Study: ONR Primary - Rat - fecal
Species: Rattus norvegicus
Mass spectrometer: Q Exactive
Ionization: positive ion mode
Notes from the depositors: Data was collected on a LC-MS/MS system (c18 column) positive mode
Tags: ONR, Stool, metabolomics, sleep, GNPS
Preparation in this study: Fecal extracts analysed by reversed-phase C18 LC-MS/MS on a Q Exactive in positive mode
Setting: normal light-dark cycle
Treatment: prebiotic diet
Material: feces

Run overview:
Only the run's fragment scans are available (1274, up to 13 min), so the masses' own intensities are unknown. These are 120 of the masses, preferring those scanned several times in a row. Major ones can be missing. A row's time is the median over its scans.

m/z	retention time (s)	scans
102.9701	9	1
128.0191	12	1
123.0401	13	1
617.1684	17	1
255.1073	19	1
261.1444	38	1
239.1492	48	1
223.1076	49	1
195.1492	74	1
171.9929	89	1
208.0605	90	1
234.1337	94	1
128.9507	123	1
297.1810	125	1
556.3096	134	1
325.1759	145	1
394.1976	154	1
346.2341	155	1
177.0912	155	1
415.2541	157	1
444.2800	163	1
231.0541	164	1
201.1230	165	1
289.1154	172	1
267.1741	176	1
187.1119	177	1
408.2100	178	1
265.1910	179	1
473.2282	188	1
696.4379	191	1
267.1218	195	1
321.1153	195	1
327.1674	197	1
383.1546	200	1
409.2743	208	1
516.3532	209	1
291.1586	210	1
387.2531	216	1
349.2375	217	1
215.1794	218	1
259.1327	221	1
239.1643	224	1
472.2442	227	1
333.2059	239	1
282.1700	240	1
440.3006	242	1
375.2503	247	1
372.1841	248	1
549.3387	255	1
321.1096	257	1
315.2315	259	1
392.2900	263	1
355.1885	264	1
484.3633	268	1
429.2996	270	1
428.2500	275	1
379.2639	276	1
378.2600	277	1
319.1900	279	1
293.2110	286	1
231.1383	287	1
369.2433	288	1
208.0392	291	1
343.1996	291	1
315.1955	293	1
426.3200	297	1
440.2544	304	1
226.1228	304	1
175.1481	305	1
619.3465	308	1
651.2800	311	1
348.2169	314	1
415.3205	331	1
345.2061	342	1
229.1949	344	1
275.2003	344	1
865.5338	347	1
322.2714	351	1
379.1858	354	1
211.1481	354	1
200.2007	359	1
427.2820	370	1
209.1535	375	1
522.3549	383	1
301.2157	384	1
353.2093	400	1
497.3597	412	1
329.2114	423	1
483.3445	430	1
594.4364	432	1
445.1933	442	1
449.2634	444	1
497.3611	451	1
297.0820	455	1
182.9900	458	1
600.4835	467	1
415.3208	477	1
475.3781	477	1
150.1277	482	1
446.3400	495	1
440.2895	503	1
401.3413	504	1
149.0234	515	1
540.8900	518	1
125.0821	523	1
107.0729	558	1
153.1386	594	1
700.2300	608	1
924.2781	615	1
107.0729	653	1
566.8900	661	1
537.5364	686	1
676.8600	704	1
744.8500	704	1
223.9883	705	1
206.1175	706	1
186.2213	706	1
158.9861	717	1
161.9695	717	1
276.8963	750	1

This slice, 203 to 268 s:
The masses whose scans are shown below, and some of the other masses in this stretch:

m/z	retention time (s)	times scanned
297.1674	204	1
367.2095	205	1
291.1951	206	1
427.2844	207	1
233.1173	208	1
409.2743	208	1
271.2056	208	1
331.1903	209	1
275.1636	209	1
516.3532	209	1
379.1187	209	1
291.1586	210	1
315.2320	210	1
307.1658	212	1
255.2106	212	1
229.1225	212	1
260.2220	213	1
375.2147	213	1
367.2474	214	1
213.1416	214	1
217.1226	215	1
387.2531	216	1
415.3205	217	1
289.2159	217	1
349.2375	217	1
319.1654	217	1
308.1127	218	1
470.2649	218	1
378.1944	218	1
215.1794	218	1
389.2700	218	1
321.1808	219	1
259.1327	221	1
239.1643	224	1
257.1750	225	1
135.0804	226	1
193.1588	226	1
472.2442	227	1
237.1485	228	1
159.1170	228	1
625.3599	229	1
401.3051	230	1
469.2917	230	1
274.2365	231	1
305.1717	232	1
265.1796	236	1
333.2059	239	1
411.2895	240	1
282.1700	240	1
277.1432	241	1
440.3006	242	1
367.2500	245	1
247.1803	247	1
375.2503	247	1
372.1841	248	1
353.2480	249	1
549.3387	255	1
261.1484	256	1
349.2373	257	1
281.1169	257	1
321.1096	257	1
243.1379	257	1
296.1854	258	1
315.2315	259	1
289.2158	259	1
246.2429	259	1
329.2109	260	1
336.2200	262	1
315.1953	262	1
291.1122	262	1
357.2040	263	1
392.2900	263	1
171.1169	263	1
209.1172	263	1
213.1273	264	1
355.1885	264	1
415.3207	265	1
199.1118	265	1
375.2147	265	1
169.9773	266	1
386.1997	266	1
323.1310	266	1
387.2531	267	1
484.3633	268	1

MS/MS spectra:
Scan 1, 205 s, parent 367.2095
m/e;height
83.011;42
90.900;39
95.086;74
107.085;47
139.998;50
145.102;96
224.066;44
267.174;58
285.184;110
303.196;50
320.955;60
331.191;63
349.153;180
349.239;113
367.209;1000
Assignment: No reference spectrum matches. Formula: undetermined. Fragments with one fitting formula: 145.102 C11H13+, 107.085 C8H11+, 95.086 C7H11+.

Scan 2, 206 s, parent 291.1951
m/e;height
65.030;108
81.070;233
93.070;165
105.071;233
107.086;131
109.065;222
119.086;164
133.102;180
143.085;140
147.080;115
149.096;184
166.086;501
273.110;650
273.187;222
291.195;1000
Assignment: The ion is C18H27O3+. Confidence 0.98.
Peaks: 291.195: precursor | 149.096: C10H13O+ | 147.080: C10H11O+ | 143.085: C11H11+ | 133.102: C10H13+ | 119.086: C9H11+ | 109.065: C7H9O+ | 107.086: C8H11+ | 105.071: C8H9+ | 93.070: C7H9+ | 81.070: C6H9+

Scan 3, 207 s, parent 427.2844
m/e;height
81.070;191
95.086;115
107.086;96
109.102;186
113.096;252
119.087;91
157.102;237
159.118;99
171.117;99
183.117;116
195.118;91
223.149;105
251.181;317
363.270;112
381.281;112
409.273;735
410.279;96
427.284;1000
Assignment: The ion is C27H39O4+. Confidence 1.00. Class: Steroids and steroid derivatives.
Peaks: 427.284: precursor | 409.273: C27H37O3+ | 363.270: C26H35O+ | 223.149: C17H19+ | 195.118: C15H15+ | 183.117: C14H15+ | 171.117: C13H15+ | 159.118: C12H15+ | 157.102: C12H13+ | 113.096: C7H13O+ | 109.102: C8H13+ | 107.086: C8H11+ | 95.086: C7H11+ | 81.070: C6H9+

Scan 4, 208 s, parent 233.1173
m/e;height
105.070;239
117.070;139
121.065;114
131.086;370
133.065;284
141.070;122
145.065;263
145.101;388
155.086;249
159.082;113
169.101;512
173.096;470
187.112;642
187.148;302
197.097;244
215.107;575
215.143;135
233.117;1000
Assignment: C14H17O3+; most likely C14H16O3 as [M+H]+. No structure assigned. Confidence 0.77.
Peaks: 233.117: precursor | 215.107: C14H15O2+ | 197.097: C14H13O+ | 187.112: C13H15O+ | 173.096: C12H13O+ | 169.101: C13H13+ | 155.086: C12H11+ | 145.101: C11H13+ | 145.065: C10H9O+ | 141.070: C11H9+ | 133.065: C9H9O+ | 131.086: C10H11+ | 121.065: C8H9O+ | 117.070: C9H9+ | 105.070: C8H9+

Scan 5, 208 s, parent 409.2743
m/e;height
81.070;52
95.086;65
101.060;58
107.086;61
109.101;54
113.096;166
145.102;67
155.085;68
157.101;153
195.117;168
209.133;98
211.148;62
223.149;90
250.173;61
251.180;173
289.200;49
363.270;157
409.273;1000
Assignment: The ion is C27H37O3+. Confidence 0.98.
Peaks: 409.273: precursor | 363.270: C26H35O+ | 251.180: C19H23+ | 250.173: C19H22+• | 223.149: C17H19+ | 211.148: C16H19+ | 209.133: C16H17+ | 195.117: C15H15+ | 157.101: C12H13+ | 155.085: C12H11+ | 145.102: C11H13+ | 113.096: C7H13O+ | 109.101: C8H13+ | 107.086: C8H11+ | 101.060: C5H9O2+ | 95.086: C7H11+ | 81.070: C6H9+

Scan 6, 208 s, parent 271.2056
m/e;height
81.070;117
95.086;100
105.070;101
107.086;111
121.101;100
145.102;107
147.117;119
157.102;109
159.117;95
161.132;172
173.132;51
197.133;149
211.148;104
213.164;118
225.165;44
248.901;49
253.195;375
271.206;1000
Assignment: The ion is C19H27O+. Confidence 1.00.
Peaks: 271.206: precursor | 253.195: C19H25+ | 213.164: C16H21+ | 211.148: C16H19+ | 197.133: C15H17+ | 173.132: C13H17+ | 161.132: C12H17+ | 159.117: C12H15+ | 157.102: C12H13+ | 147.117: C11H15+ | 145.102: C11H13+ | 121.101: C9H13+ | 107.086: C8H11+ | 105.070: C8H9+ | 95.086: C7H11+ | 81.070: C6H9+

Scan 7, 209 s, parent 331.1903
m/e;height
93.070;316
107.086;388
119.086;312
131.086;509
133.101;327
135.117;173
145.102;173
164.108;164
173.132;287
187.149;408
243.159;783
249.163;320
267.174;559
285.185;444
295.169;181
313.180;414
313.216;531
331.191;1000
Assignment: The ion is C20H27O4+. Confidence 1.00.
Peaks: 331.191: precursor | 313.180: C20H25O3+ | 295.169: C20H23O2+ | 285.185: C19H25O2+ | 267.174: C19H23O+ | 249.163: C19H21+ | 243.159: C13H23O4+ | 187.149: C14H19+ | 173.132: C13H17+ | 145.102: C11H13+ | 135.117: C10H15+ | 133.101: C10H13+ | 131.086: C10H11+ | 119.086: C9H11+ | 107.086: C8H11+ | 93.070: C7H9+

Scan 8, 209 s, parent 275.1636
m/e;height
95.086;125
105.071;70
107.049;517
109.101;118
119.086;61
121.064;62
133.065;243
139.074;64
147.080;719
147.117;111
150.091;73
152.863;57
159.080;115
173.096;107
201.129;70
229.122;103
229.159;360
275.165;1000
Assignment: The ion is C17H23O3+. Confidence 1.00.
Peaks: 275.165: precursor | 229.159: C16H21O+ | 229.122: C15H17O2+ | 173.096: C12H13O+ | 159.080: C11H11O+ | 147.117: C11H15+ | 147.080: C10H11O+ | 133.065: C9H9O+ | 121.064: C8H9O+ | 119.086: C9H11+ | 109.101: C8H13+ | 107.049: C7H7O+ | 105.071: C8H9+ | 95.086: C7H11+

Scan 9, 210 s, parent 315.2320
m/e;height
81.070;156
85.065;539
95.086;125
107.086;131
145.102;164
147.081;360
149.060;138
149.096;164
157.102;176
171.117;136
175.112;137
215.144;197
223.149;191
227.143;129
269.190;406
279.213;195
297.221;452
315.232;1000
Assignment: The ion is C21H31O2+. Confidence 1.00.
Peaks: 315.232: precursor | 297.221: C21H29O+ | 269.190: C19H25O+ | 227.143: C16H19O+ | 215.144: C15H19O+ | 175.112: C12H15O+ | 171.117: C13H15+ | 157.102: C12H13+ | 149.096: C10H13O+ | 149.060: C9H9O2+ | 147.081: C10H11O+ | 145.102: C11H13+ | 107.086: C8H11+ | 95.086: C7H11+ | 85.065: C5H9O+ | 81.070: C6H9+

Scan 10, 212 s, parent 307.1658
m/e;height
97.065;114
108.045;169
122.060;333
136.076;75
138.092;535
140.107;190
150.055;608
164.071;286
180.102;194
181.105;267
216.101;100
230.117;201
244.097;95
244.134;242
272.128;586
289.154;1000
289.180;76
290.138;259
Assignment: The ion is C16H23N2O4+. Confidence 0.98.
Peaks: 290.138: C16H20NO4+ | 289.154: C16H21N2O3+ | 272.128: C16H18NO3+ | 244.134: C15H18NO2+ | 244.097: C14H14NO3+ | 230.117: C14H16NO2+ | 180.102: C10H14NO2+ | 164.071: C9H10NO2+ | 150.055: C8H8NO2+ | 140.107: C8H14NO+ | 138.092: C8H12NO+ | 136.076: C8H10NO+ | 122.060: C7H8NO+ | 108.045: C6H6NO+ | 97.065: C6H9O+

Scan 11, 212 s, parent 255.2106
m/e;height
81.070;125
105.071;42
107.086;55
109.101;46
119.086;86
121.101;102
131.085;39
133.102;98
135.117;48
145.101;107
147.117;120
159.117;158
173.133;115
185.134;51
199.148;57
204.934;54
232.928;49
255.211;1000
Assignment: The ion is C19H27+. Confidence 1.00. Class: Steroids and steroid derivatives.
Peaks: 255.211: precursor | 199.148: C15H19+ | 185.134: C14H17+ | 173.133: C13H17+ | 159.117: C12H15+ | 147.117: C11H15+ | 145.101: C11H13+ | 135.117: C10H15+ | 133.102: C10H13+ | 131.085: C10H11+ | 121.101: C9H13+ | 119.086: C9H11+ | 109.101: C8H13+ | 107.086: C8H11+ | 105.071: C8H9+ | 81.070: C6H9+

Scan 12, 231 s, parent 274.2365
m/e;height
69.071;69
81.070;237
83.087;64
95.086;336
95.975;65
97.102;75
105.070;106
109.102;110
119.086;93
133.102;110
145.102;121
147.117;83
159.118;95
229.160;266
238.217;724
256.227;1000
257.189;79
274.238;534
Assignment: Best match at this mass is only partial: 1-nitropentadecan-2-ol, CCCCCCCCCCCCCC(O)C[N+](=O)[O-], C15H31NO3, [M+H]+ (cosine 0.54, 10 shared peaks). Candidate ion formulas, none certain: C15H32NO3+ 0.89. If right, neutral C15H31NO3, [M+H]+. If C15H32NO3+: assigned product ions: 256.227 C15H30NO2+, 238.217 C15H28NO+, 147.117 C11H15+, 145.102 C11H13+, 133.102 C10H13+, 119.086 C9H11+, 109.102 C8H13+, 105.070 C8H9+, 97.102 C7H13+, 95.086 C7H11+, 83.087 C6H11+, 81.070 C6H9+, 69.071 C5H9+. Neutral losses: H2O to 256.227.

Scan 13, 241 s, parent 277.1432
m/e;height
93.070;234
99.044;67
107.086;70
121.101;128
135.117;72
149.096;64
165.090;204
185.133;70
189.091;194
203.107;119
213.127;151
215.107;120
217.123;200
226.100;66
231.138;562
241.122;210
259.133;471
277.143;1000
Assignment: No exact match. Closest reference: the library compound, CC(C(=O)O)=C1CCC2(C)CCC(=O)C(C)C2C1=O ([M+H]+ 265.1434), shifted by +12.0000 (+C). (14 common, 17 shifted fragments) That gives C16H20O4 ([M+H]+). The formula is firmer than the structure.
Peaks: 277.143: precursor | 259.133: C16H19O3+ | 241.122: C16H17O2+ | 231.138: C15H19O2+ | 217.123: C14H17O2+ | 213.127: C15H17O+ | 203.107: C13H15O2+ | 189.091: C12H13O2+ | 185.133: C14H17+ | 149.096: C10H13O+ | 135.117: C10H15+ | 121.101: C9H13+ | 107.086: C8H11+ | 93.070: C7H9+

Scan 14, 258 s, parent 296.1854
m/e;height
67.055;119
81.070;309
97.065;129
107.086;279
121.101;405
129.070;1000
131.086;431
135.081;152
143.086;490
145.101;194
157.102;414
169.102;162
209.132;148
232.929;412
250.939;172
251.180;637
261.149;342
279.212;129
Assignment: C16H26NO4+; most likely C16H22O4 as [M+NH4]+. No structure assigned. Confidence 0.73.
Peaks: 261.149: C16H21O3+ | 169.102: C13H13+ | 157.102: C12H13+ | 145.101: C11H13+ | 143.086: C11H11+ | 135.081: C9H11O+ | 131.086: C10H11+ | 129.070: C10H9+ | 121.101: C9H13+ | 107.086: C8H11+ | 97.065: C6H9O+ | 81.070: C6H9+ | 67.055: C5H7+

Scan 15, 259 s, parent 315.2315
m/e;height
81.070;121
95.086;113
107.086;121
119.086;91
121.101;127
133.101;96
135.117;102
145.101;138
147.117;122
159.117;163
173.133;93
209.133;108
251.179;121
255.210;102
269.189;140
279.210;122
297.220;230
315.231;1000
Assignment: The ion is C21H31O2+. Confidence 1.00.
Peaks: 315.231: precursor | 255.210: C19H27+ | 251.179: C19H23+ | 173.133: C13H17+ | 159.117: C12H15+ | 147.117: C11H15+ | 145.101: C11H13+ | 135.117: C10H15+ | 133.101: C10H13+ | 121.101: C9H13+ | 119.086: C9H11+ | 107.086: C8H11+ | 95.086: C7H11+ | 81.070: C6H9+
Ranked candidates for C21H30O2 [M+H]+: CC(=O)C1CCC2=C3CC=C4CC(O)CCC4(C)C3CCC21C 0.20 | something else 0.80

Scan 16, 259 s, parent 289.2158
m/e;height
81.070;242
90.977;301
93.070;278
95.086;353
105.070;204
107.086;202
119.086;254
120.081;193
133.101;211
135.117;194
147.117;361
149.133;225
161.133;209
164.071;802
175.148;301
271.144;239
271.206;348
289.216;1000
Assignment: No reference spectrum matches. Formula: undetermined. Neutral losses: H2O to 271.206. Fragments with one fitting formula: 161.133 C12H17+, 149.133 C11H17+, 147.117 C11H15+, 135.117 C10H15+, 133.101 C10H13+, 119.086 C9H11+, 107.086 C8H11+, 105.070 C8H9+, 95.086 C7H11+, 93.070 C7H9+, 81.070 C6H9+.

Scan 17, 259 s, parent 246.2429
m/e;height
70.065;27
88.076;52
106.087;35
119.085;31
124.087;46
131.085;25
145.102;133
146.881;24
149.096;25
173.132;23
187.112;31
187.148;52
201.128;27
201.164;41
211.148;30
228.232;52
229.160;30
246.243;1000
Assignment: Ion formula probably C14H32NO2+.

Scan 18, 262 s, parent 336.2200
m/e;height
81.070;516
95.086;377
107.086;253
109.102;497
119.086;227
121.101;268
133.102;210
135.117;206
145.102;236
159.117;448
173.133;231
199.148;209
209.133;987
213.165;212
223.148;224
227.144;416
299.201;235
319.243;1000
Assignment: Likely calcium adduct ion: CaC18H34NO2+. Confidence 0.53.

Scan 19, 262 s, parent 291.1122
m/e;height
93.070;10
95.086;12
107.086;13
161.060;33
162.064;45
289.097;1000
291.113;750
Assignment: Ion formula probably C18H15N2O2+. This scan alone may not settle the call.

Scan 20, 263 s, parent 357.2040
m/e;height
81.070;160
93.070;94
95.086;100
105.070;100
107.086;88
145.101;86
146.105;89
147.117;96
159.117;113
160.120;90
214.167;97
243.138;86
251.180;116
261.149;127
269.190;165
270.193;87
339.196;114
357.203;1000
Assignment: C20H30NaO4+; most likely C20H30O4 as [M+Na]+. No structure assigned. Confidence 0.93.
Peaks: 357.203: precursor | 269.190: C19H25O+ | 261.149: C16H21O3+ | 251.180: C19H23+ | 243.138: C16H19O2+ | 159.117: C12H15+ | 147.117: C11H15+ | 145.101: C11H13+ | 107.086: C8H11+ | 105.070: C8H9+ | 95.086: C7H11+ | 93.070: C7H9+ | 81.070: C6H9+

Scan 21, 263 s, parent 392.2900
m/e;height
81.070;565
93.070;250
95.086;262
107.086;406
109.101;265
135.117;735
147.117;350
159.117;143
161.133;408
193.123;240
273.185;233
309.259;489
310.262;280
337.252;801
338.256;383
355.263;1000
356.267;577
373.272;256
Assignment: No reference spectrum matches. Candidate ion formulas, none certain: C22H38N3O3+ 0.29. Fragments with one fitting formula: 161.133 C12H17+, 159.117 C12H15+, 147.117 C11H15+, 135.117 C10H15+, 109.101 C8H13+, 107.086 C8H11+, 95.086 C7H11+, 93.070 C7H9+, 81.070 C6H9+.

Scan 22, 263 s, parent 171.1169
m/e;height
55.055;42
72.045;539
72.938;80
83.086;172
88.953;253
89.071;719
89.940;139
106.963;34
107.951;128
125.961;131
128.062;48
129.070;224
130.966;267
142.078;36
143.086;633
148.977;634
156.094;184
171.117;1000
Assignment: The ion is C13H15+. This scan alone may not settle the call.

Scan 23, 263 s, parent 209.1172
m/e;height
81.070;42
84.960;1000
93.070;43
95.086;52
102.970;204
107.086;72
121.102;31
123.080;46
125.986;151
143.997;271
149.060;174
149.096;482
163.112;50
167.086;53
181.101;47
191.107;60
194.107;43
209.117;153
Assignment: The ion is C12H17O3+. Some main peaks are unassigned, so the spectrum may be mixed.

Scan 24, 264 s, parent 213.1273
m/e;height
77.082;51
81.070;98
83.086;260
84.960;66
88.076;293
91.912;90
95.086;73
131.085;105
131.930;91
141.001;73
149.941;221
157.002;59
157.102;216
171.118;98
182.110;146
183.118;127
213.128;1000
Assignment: The ion is C15H17O+. This scan alone may not settle the call.

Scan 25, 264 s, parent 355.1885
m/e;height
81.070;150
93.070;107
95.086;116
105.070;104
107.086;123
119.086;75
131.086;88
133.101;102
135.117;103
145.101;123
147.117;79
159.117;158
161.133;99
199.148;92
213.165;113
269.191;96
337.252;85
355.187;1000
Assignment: C20H28NaO4+; most likely C20H28O4 as [M+Na]+. No structure assigned. Confidence 0.76.
Peaks: 355.187: precursor | 269.191: C19H25O+ | 213.165: C16H21+ | 199.148: C15H19+ | 161.133: C12H17+ | 159.117: C12H15+ | 147.117: C11H15+ | 145.101: C11H13+ | 135.117: C10H15+ | 133.101: C10H13+ | 131.086: C10H11+ | 119.086: C9H11+ | 107.086: C8H11+ | 105.070: C8H9+ | 95.086: C7H11+ | 93.070: C7H9+ | 81.070: C6H9+

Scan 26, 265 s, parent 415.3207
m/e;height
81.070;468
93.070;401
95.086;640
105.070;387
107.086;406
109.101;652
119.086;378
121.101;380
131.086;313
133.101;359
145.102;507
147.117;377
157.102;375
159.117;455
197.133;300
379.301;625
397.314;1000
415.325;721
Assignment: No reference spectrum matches. Formula: undetermined. Neutral losses: 2 H2O to 379.301. Fragments with one fitting formula: 159.117 C12H15+, 157.102 C12H13+, 147.117 C11H15+, 145.102 C11H13+, 133.101 C10H13+, 131.086 C10H11+, 121.101 C9H13+, 119.086 C9H11+, 109.101 C8H13+, 107.086 C8H11+, 105.070 C8H9+, 95.086 C7H11+, 93.070 C7H9+, 81.070 C6H9+.

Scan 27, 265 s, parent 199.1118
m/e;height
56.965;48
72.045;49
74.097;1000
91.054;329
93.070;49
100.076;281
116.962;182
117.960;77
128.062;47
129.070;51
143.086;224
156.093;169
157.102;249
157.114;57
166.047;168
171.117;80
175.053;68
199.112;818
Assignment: The ion is C14H15O+. This scan alone may not settle the call.

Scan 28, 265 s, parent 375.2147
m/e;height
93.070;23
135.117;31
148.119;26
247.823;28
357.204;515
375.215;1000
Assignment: C20H32NaO5+; most likely C20H32O5 as [M+Na]+. No structure assigned. Confidence 0.78.
Peaks: 375.215: precursor | 357.204: C20H30NaO4+ | 135.117: C10H15+ | 93.070: C7H9+
Ranked candidates for C20H32O5 [M+Na]+: Prostaglandin E2, CCCCCC(O)C=CC1C(O)CC(=O)C1CC=CCCCC(=O)O 0.41 | PGI2, CCCCCC(O)C=CC1C(O)CC2OC(=CCCCC(=O)O)CC21 0.20 | PGD2 (LMFA03010004), CCCCCC(O)C=CC1C(=O)CC(O)C1CC=CCCCC(=O)O 0.10 | Prostaglandin H2, CCCCCC(O)C=CC1C2CC(OO2)C1CC=CCCCC(=O)O 0.03 | something else 0.26

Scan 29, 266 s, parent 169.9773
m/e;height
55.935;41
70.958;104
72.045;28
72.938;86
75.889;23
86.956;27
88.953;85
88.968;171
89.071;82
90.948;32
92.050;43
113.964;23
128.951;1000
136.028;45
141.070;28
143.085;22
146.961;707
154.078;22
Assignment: Reads as inorganic or metal-containing ion. Confidence 0.80.

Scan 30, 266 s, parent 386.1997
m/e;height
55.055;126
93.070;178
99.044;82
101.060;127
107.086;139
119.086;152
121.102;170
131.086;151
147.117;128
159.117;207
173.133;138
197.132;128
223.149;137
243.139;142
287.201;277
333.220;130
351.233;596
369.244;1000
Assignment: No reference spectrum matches. Formula: undetermined. Fragments with one fitting formula: 173.133 C13H17+, 159.117 C12H15+, 147.117 C11H15+, 131.086 C10H11+, 121.102 C9H13+, 119.086 C9H11+, 107.086 C8H11+, 101.060 C5H9O2+, 99.044 C5H7O2+, 93.070 C7H9+, 55.055 C4H7+.

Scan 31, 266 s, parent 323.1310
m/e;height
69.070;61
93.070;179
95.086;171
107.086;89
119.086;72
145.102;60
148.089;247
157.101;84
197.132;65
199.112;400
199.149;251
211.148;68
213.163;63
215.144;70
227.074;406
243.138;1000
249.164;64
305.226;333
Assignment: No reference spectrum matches. Candidate ion formulas, none certain: C17H23O4S+ 0.67. If C17H23O4S+: assigned product ions: 243.138 C16H19O2+, 227.074 C11H15O3S+, 215.144 C15H19O+, 213.163 C16H21+, 211.148 C16H19+, 199.149 C15H19+, 199.112 C14H15O+, 197.132 C15H17+, 157.101 C12H13+, 145.102 C11H13+, 119.086 C9H11+, 107.086 C8H11+, 95.086 C7H11+, 93.070 C7H9+, 69.070 C5H9+.

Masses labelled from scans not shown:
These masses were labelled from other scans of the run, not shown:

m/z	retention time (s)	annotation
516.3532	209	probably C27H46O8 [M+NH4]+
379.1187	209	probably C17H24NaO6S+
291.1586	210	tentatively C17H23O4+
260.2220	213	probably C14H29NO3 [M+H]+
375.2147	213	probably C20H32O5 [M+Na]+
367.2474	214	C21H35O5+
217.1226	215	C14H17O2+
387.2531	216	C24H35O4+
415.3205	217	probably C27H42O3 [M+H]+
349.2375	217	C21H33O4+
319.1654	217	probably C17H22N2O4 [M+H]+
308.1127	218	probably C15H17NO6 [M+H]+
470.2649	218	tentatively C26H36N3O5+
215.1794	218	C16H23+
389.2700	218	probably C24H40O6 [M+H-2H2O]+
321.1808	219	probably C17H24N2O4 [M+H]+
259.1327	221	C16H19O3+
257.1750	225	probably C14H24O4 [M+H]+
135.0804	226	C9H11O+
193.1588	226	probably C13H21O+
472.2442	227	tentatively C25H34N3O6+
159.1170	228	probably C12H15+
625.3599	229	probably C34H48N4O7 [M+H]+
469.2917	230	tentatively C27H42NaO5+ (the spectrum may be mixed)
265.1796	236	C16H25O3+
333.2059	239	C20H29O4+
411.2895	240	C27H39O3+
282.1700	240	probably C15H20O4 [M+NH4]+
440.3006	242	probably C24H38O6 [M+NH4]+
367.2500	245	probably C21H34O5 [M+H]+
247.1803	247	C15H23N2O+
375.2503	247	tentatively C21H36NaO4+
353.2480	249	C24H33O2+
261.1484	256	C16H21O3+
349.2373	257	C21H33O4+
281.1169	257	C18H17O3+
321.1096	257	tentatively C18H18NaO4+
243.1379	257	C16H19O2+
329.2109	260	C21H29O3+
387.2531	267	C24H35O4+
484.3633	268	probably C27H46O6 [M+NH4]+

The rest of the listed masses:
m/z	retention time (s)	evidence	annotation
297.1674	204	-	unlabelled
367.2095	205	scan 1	unlabelled
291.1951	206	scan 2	C18H27O3+
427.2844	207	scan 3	C27H39O4+
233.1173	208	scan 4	probably C14H16O3 [M+H]+
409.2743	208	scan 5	C27H37O3+
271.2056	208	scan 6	C19H27O+
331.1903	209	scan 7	C20H27O4+
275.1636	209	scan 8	C17H23O3+
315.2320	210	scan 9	C21H31O2+
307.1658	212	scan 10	C16H23N2O4+
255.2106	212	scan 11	C19H27+
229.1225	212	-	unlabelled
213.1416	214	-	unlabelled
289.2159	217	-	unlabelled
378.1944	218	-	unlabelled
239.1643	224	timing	probably [M+H-H2O]+ of the molecule that gives 257.1750 (C14H24O4)
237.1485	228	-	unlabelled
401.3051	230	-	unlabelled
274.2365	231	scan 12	unlabelled
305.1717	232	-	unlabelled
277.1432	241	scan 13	probably C16H20O4 [M+H]+
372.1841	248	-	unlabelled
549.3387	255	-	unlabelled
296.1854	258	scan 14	probably C16H22O4 [M+NH4]+
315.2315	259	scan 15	C21H31O2+
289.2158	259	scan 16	unlabelled
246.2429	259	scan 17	tentatively C14H32NO2+
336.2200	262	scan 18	probably a calcium adduct ion
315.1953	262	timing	probably [M+H-H2O]+ of the molecule that gives 355.1885 (C20H28O4)
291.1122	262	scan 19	tentatively C18H15N2O2+
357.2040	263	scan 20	probably C20H30O4 [M+Na]+
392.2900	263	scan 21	unlabelled
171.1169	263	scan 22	probably C13H15+
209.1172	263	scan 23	probably C12H17O3+ (the spectrum may be mixed)
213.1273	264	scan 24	probably C15H17O+
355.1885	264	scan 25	probably C20H28O4 [M+Na]+
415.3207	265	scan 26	unlabelled
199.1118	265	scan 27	probably C14H15O+
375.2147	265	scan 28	probably C20H32O5 [M+Na]+
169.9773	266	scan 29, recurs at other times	probably an inorganic or metal-containing ion (perhaps background, or a peak's tail)
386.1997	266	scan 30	unlabelled
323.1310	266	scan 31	unlabelled

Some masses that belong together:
- At 225 s, 2 masses probably come from one molecule, C14H24O4: 257.1750 [M+H]+ and 239.1643 [M+H-H2O]+.
- At 264 s, 2 masses probably come from one molecule, C20H28O4: 355.1885 [M+Na]+ and 315.1953 [M+H-H2O]+.